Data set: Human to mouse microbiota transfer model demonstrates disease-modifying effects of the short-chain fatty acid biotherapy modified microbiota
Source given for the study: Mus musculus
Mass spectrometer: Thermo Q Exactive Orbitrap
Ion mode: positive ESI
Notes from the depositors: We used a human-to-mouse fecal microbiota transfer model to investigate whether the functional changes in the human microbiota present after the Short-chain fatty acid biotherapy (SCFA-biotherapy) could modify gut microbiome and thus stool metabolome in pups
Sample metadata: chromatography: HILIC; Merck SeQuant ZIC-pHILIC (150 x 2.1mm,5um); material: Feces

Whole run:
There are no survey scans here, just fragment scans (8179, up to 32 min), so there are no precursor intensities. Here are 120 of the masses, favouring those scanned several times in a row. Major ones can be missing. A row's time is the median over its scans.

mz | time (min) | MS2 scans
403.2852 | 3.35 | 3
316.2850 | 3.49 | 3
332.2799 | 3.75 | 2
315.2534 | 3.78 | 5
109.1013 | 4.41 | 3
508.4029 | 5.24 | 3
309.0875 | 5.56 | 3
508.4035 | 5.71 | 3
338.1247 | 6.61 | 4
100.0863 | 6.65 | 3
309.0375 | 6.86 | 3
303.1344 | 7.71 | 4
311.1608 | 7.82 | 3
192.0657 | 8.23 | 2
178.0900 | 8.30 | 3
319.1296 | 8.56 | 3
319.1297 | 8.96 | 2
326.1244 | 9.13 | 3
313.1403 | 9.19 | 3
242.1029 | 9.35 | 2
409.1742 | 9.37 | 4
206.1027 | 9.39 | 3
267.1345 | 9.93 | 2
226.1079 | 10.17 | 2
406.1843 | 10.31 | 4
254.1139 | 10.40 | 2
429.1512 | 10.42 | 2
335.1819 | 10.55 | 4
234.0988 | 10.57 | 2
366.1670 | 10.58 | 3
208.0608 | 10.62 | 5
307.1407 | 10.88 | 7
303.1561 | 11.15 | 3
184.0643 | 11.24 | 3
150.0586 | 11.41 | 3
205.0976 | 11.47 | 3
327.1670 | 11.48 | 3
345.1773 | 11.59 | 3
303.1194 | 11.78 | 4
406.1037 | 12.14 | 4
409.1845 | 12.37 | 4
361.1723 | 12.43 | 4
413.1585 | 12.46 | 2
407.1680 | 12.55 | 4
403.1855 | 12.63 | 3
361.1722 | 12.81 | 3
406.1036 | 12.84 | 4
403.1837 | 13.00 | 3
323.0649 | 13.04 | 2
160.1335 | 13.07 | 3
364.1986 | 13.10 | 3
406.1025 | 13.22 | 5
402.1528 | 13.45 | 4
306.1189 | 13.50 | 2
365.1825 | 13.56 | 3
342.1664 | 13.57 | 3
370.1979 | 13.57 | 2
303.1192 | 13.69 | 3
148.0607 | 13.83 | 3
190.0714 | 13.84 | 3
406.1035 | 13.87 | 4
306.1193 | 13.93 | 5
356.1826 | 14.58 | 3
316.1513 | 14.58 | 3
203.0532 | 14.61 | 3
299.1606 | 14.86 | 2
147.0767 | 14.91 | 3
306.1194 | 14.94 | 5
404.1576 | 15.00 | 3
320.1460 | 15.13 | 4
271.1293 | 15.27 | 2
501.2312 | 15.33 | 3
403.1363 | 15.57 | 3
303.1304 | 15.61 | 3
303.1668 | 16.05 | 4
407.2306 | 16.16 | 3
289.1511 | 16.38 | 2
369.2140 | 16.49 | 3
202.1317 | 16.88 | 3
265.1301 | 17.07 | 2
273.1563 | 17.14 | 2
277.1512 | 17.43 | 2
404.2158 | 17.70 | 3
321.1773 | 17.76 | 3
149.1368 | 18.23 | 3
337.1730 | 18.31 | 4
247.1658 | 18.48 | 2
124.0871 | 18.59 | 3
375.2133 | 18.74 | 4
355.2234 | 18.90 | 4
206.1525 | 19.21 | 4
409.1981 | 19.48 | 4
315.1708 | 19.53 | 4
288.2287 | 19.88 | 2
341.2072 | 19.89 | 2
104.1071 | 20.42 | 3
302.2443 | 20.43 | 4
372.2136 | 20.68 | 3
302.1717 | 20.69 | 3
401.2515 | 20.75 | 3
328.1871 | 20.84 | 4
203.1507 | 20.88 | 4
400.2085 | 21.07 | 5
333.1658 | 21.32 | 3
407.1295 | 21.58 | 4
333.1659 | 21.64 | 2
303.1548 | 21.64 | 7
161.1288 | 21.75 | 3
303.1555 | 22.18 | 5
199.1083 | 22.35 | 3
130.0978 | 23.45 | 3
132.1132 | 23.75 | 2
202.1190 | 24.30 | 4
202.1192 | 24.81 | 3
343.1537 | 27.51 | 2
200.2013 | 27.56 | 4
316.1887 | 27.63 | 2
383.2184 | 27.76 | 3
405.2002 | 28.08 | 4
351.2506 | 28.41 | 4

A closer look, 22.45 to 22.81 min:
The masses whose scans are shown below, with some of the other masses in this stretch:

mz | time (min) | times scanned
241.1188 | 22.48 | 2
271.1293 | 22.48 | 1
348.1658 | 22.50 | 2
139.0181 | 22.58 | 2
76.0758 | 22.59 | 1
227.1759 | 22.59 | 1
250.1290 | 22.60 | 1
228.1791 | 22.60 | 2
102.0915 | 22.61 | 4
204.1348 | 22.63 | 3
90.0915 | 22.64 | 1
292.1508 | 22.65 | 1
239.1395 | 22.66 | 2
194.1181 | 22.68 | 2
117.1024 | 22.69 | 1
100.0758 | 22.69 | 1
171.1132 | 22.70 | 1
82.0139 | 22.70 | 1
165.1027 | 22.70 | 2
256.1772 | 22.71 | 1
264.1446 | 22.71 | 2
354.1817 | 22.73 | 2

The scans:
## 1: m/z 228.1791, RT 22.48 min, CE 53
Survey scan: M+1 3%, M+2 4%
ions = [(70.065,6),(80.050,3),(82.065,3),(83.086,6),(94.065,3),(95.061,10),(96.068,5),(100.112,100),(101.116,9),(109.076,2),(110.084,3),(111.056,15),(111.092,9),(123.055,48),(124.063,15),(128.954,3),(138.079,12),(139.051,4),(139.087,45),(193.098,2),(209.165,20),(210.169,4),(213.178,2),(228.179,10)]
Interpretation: Small ions: 100.112 C6H14N+, 83.086 C6H11+, 70.065 C4H8N+. Formula: undetermined. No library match.

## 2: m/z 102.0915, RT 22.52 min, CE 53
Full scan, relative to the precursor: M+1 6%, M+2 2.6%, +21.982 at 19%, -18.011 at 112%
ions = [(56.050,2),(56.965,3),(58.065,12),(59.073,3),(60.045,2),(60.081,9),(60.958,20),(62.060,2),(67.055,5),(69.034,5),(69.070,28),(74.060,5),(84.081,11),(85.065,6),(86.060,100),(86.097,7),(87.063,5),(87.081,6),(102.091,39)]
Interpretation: The ion is C5H12NO+. Confidence 0.98.
Peak assignments:
m/z 58.065 C3H8N+
m/z 60.081 C3H10N+
m/z 67.055 C5H7+
m/z 74.060 C3H8NO+
m/z 84.081 C5H10N+
m/z 85.065 C5H9O+
m/z 86.060 C4H8NO+
m/z 102.091 C5H12NO+ (precursor)

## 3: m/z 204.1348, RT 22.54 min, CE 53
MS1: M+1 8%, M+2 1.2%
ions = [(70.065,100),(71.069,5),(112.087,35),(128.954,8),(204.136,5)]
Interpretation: Tentative composition C8H18N3O3+. Confidence 0.51.
Peak assignments:
m/z 70.065 C4H8N+
m/z 112.087 C5H10N3+
m/z 204.136 C8H18N3O3+ (precursor)

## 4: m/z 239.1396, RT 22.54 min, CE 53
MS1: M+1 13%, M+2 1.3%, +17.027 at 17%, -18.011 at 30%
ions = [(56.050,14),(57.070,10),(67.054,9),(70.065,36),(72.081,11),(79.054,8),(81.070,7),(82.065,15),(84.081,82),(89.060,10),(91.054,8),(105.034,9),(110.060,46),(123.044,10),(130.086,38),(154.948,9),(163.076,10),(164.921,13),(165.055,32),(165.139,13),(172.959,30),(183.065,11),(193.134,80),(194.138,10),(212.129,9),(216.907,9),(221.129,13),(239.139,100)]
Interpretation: Likely formula C12H18N2O3 ([M+H]+, ion C12H19N2O3+). Confidence 0.84. Class: Carboxylic acids and derivatives.
Peak assignments:
m/z 56.050 C3H6N+
m/z 57.070 C4H9+
m/z 67.054 C5H7+
m/z 70.065 C4H8N+
m/z 72.081 C4H10N+
m/z 79.054 C6H7+
m/z 81.070 C6H9+
m/z 82.065 C5H8N+
m/z 84.081 C5H10N+
m/z 91.054 C7H7+
m/z 105.034 C7H5O+
m/z 110.060 C6H8NO+
m/z 123.044 C7H7O2+
m/z 130.086 C6H12NO2+
m/z 163.076 C10H11O2+
m/z 165.055 C9H9O3+
m/z 165.139 C10H17N2+
m/z 193.134 C11H17N2O+
m/z 212.129 C11H18NO3+
m/z 221.129 C12H17N2O2+
m/z 239.139 C12H19N2O3+ (precursor)

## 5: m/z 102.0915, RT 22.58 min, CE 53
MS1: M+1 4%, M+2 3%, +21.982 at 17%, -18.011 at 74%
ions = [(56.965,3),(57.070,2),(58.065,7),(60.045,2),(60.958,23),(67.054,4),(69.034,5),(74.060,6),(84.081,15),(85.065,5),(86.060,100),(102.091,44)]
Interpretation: The ion is C5H12NO+. Confidence 0.98.
Peak assignments:
m/z 58.065 C3H8N+
m/z 74.060 C3H8NO+
m/z 84.081 C5H10N+
m/z 85.065 C5H9O+
m/z 86.060 C4H8NO+
m/z 102.091 C5H12NO+ (precursor)

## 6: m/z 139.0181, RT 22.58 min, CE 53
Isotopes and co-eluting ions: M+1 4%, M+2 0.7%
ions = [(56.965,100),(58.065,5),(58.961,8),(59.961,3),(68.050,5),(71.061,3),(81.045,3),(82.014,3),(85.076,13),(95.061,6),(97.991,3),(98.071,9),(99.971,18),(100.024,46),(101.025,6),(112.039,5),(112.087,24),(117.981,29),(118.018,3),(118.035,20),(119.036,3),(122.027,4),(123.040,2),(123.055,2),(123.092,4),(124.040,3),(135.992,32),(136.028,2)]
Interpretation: Formula: undetermined. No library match.

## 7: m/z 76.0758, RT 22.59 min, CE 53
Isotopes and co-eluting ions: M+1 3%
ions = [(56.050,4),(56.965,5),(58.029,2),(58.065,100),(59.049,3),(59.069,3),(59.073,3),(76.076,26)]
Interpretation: Likely formula C3H9NO ([M+H]+, ion C3H10NO+). Confidence 0.98. Class: Organonitrogen compounds.
Candidates for C3H9NO [M+H]+, with the chance of each:
1-Amino-2-propanol, CC(O)CN (26%)
3-Amino-1-propanol, NCCCO (10%)
Alaninol, CC(N)CO (5%)
other (59%)
Peak assignments:
m/z 58.065 C3H8N+
m/z 76.076 C3H10NO+ (precursor)

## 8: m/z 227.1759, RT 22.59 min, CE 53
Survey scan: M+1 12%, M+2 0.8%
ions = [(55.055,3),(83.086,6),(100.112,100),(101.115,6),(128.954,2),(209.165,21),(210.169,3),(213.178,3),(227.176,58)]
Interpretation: The ion is C12H23N2O2+. Confidence 1.00.
Peak assignments:
m/z 83.086 C6H11+
m/z 100.112 C6H14N+
m/z 209.165 C12H21N2O+
m/z 227.176 C12H23N2O2+ (precursor)

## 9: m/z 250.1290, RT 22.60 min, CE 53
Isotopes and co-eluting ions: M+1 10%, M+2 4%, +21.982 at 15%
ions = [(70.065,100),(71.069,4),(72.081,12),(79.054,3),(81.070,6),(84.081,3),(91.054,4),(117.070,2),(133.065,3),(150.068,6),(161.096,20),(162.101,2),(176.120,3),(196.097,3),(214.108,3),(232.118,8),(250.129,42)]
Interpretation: Likely formula C10H19NO6 ([M+H]+, ion C10H20NO6+). Confidence 0.86.
Peak assignments:
m/z 70.065 C4H8N+
m/z 72.081 C4H10N+
m/z 81.070 C6H9+
m/z 232.118 C10H18NO5+
m/z 250.129 C10H20NO6+ (precursor)

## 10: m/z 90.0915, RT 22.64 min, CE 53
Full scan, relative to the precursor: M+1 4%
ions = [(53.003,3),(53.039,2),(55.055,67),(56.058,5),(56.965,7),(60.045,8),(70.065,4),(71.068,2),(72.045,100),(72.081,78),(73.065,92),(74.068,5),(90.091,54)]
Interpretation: Likely formula C4H11NO ([M+H]+, ion C4H12NO+). Confidence 0.86.
Candidates for C4H11NO [M+H]+, with the chance of each:
4-Amino-1-butanol, NCCCCO (25%)
butan-2-yl(oxido)azanium, CCC(C)[NH2+][O-] (6%)
1-aminobutan-2-ol, CCC(O)CN (6%)
Dimethylethanolamine, CN(C)CCO (4%)
2-aminobutan-1-ol, CCC(N)CO (3%)
other (56%)
Peak assignments:
m/z 55.055 C4H7+
m/z 60.045 C2H6NO+
m/z 72.081 C4H10N+
m/z 73.065 C4H9O+
m/z 90.091 C4H12NO+ (precursor)

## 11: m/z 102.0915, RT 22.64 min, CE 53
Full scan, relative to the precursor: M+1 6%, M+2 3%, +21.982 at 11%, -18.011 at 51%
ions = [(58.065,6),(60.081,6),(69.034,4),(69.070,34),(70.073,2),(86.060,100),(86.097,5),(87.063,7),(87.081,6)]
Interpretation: The ion is C5H12NO+. Confidence 0.93.
Peak assignments:
m/z 58.065 C3H8N+
m/z 60.081 C3H10N+
m/z 86.060 C4H8NO+

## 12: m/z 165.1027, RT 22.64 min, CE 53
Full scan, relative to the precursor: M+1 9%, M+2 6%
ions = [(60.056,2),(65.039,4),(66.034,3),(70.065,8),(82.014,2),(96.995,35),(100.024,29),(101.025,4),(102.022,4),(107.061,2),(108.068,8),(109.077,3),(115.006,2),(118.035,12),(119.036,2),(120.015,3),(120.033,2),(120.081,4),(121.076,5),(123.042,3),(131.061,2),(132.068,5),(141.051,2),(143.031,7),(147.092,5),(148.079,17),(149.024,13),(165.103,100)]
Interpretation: Tentative composition C9H13N2O+.

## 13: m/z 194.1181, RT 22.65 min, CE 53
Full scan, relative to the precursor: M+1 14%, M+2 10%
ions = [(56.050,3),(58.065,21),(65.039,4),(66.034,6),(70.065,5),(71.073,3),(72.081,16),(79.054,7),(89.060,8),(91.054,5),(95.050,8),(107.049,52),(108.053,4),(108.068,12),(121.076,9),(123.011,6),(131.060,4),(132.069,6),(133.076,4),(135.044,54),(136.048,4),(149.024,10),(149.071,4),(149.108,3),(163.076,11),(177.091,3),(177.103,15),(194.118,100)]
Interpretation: The ion is C11H16NO2+. Confidence 1.00.
Peak assignments:
m/z 56.050 C3H6N+
m/z 58.065 C3H8N+
m/z 65.039 C5H5+
m/z 66.034 C4H4N+
m/z 70.065 C4H8N+
m/z 72.081 C4H10N+
m/z 79.054 C6H7+
m/z 91.054 C7H7+
m/z 95.050 C6H7O+
m/z 107.049 C7H7O+
m/z 135.044 C8H7O2+
m/z 163.076 C10H11O2+
m/z 177.091 C11H13O2+
m/z 194.118 C11H16NO2+ (precursor)

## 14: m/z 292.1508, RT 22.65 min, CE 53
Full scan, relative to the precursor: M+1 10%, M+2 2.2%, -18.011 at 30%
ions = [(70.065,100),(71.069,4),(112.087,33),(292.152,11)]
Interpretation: The ion is C11H22N3O6+. This ion alone may not settle the call. Confidence 0.95.
Peak assignments:
m/z 70.065 C4H8N+
m/z 112.087 C5H10N3+
m/z 292.152 C11H22N3O6+ (precursor)

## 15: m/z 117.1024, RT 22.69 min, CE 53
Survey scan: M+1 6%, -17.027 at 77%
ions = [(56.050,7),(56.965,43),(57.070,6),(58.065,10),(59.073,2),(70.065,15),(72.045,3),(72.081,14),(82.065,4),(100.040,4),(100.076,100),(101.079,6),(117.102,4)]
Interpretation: The ion is C5H13N2O+. Confidence 1.00.
Candidates for C5H12N2O [M+H]+, with the chance of each:
N-monoacetylalkane-alpha,omega-diamine, CC(=O)NCCCN (10%)
other (90%)
Peak assignments:
m/z 56.050 C3H6N+
m/z 57.070 C4H9+
m/z 58.065 C3H8N+
m/z 70.065 C4H8N+
m/z 72.081 C4H10N+
m/z 100.076 C5H10NO+
m/z 117.102 C5H13N2O+ (precursor)

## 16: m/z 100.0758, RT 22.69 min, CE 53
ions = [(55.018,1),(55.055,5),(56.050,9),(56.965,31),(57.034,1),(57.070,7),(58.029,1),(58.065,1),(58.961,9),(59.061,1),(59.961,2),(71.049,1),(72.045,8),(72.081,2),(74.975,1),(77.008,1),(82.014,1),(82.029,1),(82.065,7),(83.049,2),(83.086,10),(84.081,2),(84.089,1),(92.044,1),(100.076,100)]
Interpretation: The ion is C5H10NO+. The spectrum may be mixed.

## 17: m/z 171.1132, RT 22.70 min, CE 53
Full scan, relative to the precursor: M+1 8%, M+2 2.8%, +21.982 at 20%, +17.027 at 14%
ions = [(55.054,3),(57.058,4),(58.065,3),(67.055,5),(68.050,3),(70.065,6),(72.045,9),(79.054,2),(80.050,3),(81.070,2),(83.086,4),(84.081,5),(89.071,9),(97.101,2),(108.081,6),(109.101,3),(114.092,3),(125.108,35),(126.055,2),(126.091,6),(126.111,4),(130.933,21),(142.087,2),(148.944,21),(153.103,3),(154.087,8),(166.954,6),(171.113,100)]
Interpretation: The ion is C8H15N2O2+. Confidence 0.99. Class: Carboxylic acids and derivatives.
Peak assignments:
m/z 55.054 C4H7+
m/z 58.065 C3H8N+
m/z 67.055 C5H7+
m/z 68.050 C4H6N+
m/z 70.065 C4H8N+
m/z 72.045 C3H6NO+
m/z 79.054 C6H7+
m/z 80.050 C5H6N+
m/z 81.070 C6H9+
m/z 83.086 C6H11+
m/z 84.081 C5H10N+
m/z 89.071 C3H9N2O+
m/z 97.101 C7H13+
m/z 108.081 C7H10N+
m/z 114.092 C6H12NO+
m/z 125.108 C7H13N2+
m/z 126.055 C6H8NO2+
m/z 126.091 C7H12NO+
m/z 142.087 C7H12NO2+
m/z 153.103 C8H13N2O+
m/z 154.087 C8H12NO2+
m/z 171.113 C8H15N2O2+ (precursor)

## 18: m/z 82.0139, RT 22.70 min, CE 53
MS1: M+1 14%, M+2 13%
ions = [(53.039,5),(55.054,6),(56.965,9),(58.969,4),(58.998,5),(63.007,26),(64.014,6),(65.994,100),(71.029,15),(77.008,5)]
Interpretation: Likely magnesium adduct ion: MgC2H4NO+. Confidence 0.69.

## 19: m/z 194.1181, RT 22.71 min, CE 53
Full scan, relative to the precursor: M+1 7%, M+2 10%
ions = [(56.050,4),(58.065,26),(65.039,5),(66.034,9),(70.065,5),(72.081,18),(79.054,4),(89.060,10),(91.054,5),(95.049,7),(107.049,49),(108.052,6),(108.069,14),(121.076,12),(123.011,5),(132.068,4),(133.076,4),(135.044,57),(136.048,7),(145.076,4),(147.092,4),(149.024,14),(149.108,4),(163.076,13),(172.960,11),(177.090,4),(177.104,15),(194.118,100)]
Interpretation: The ion is C11H16NO2+. Confidence 0.97.
Peak assignments:
m/z 56.050 C3H6N+
m/z 58.065 C3H8N+
m/z 65.039 C5H5+
m/z 66.034 C4H4N+
m/z 70.065 C4H8N+
m/z 72.081 C4H10N+
m/z 79.054 C6H7+
m/z 91.054 C7H7+
m/z 95.049 C6H7O+
m/z 107.049 C7H7O+
m/z 135.044 C8H7O2+
m/z 163.076 C10H11O2+
m/z 177.090 C11H13O2+
m/z 194.118 C11H16NO2+ (precursor)

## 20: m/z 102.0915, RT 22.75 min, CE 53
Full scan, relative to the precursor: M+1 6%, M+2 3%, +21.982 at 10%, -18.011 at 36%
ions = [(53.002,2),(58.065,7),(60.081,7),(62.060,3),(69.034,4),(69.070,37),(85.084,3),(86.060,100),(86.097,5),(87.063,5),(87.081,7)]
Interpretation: The ion is C5H12NO+. Confidence 0.93.
Peak assignments:
m/z 58.065 C3H8N+
m/z 60.081 C3H10N+
m/z 86.060 C4H8NO+

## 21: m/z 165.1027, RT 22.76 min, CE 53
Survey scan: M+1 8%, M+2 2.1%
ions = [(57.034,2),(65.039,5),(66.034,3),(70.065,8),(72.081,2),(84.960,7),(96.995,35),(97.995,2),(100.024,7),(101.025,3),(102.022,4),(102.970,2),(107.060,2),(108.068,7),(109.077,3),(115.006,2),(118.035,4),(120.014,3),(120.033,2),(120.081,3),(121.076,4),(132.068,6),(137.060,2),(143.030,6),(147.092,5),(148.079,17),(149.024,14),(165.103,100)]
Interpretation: Tentative composition C9H13N2O+.

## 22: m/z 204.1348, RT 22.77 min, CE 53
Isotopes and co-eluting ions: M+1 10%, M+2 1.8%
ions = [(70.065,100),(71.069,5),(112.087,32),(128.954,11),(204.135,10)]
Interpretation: Tentative composition C8H18N3O3+. Confidence 0.51.
Peak assignments:
m/z 70.065 C4H8N+
m/z 112.087 C5H10N3+
m/z 204.135 C8H18N3O3+ (precursor)

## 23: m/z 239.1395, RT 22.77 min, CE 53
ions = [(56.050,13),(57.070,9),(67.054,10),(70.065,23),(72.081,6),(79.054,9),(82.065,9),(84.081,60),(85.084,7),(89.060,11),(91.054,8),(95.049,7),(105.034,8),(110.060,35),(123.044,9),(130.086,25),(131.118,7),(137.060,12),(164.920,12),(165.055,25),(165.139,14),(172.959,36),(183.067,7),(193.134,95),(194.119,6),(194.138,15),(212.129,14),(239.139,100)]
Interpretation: The ion is C12H19N2O3+. Confidence 0.98.
Peak assignments:
m/z 56.050 C3H6N+
m/z 57.070 C4H9+
m/z 67.054 C5H7+
m/z 70.065 C4H8N+
m/z 72.081 C4H10N+
m/z 79.054 C6H7+
m/z 82.065 C5H8N+
m/z 84.081 C5H10N+
m/z 91.054 C7H7+
m/z 95.049 C6H7O+
m/z 105.034 C7H5O+
m/z 110.060 C6H8NO+
m/z 123.044 C7H7O2+
m/z 130.086 C6H12NO2+
m/z 131.118 C6H15N2O+
m/z 137.060 C8H9O2+
m/z 165.055 C9H9O3+
m/z 165.139 C10H17N2+
m/z 193.134 C11H17N2O+
m/z 212.129 C11H18NO3+
m/z 239.139 C12H19N2O3+ (precursor)

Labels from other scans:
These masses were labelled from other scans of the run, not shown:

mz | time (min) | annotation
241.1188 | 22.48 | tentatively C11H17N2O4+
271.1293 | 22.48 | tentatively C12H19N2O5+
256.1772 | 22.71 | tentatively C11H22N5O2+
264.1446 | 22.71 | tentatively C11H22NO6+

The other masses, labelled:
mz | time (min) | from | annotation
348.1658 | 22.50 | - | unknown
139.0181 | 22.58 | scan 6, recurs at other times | unknown (perhaps background, or a peak's tail)
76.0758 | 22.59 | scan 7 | probably C3H9NO [M+H]+
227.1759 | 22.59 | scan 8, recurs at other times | C12H23N2O2+ (perhaps background, or a peak's tail)
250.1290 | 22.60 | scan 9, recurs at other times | probably C10H19NO6 [M+H]+ (perhaps background, or a peak's tail)
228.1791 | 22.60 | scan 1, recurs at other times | unknown (perhaps background, or a peak's tail)
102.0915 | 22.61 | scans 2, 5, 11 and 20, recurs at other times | C5H12NO+ (perhaps background, or a peak's tail)
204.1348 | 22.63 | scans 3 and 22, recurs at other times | tentatively C8H18N3O3+ (perhaps background, or a peak's tail)
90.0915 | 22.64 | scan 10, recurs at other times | probably C4H11NO [M+H]+ (perhaps background, or a peak's tail)
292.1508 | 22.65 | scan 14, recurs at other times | probably C11H22N3O6+ (perhaps background, or a peak's tail)
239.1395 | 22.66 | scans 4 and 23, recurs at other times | probably C12H18N2O3 [M+H]+ (perhaps background, or a peak's tail)
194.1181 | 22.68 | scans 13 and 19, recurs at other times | C11H16NO2+ (perhaps background, or a peak's tail)
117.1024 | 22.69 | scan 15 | C5H13N2O+
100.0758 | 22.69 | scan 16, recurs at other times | probably C5H10NO+ (the spectrum may be mixed) (perhaps background, or a peak's tail)
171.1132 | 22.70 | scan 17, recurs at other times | C8H15N2O2+ (perhaps background, or a peak's tail)
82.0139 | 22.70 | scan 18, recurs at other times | probably a magnesium adduct ion (perhaps background, or a peak's tail)
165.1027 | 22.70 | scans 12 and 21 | tentatively C9H13N2O+
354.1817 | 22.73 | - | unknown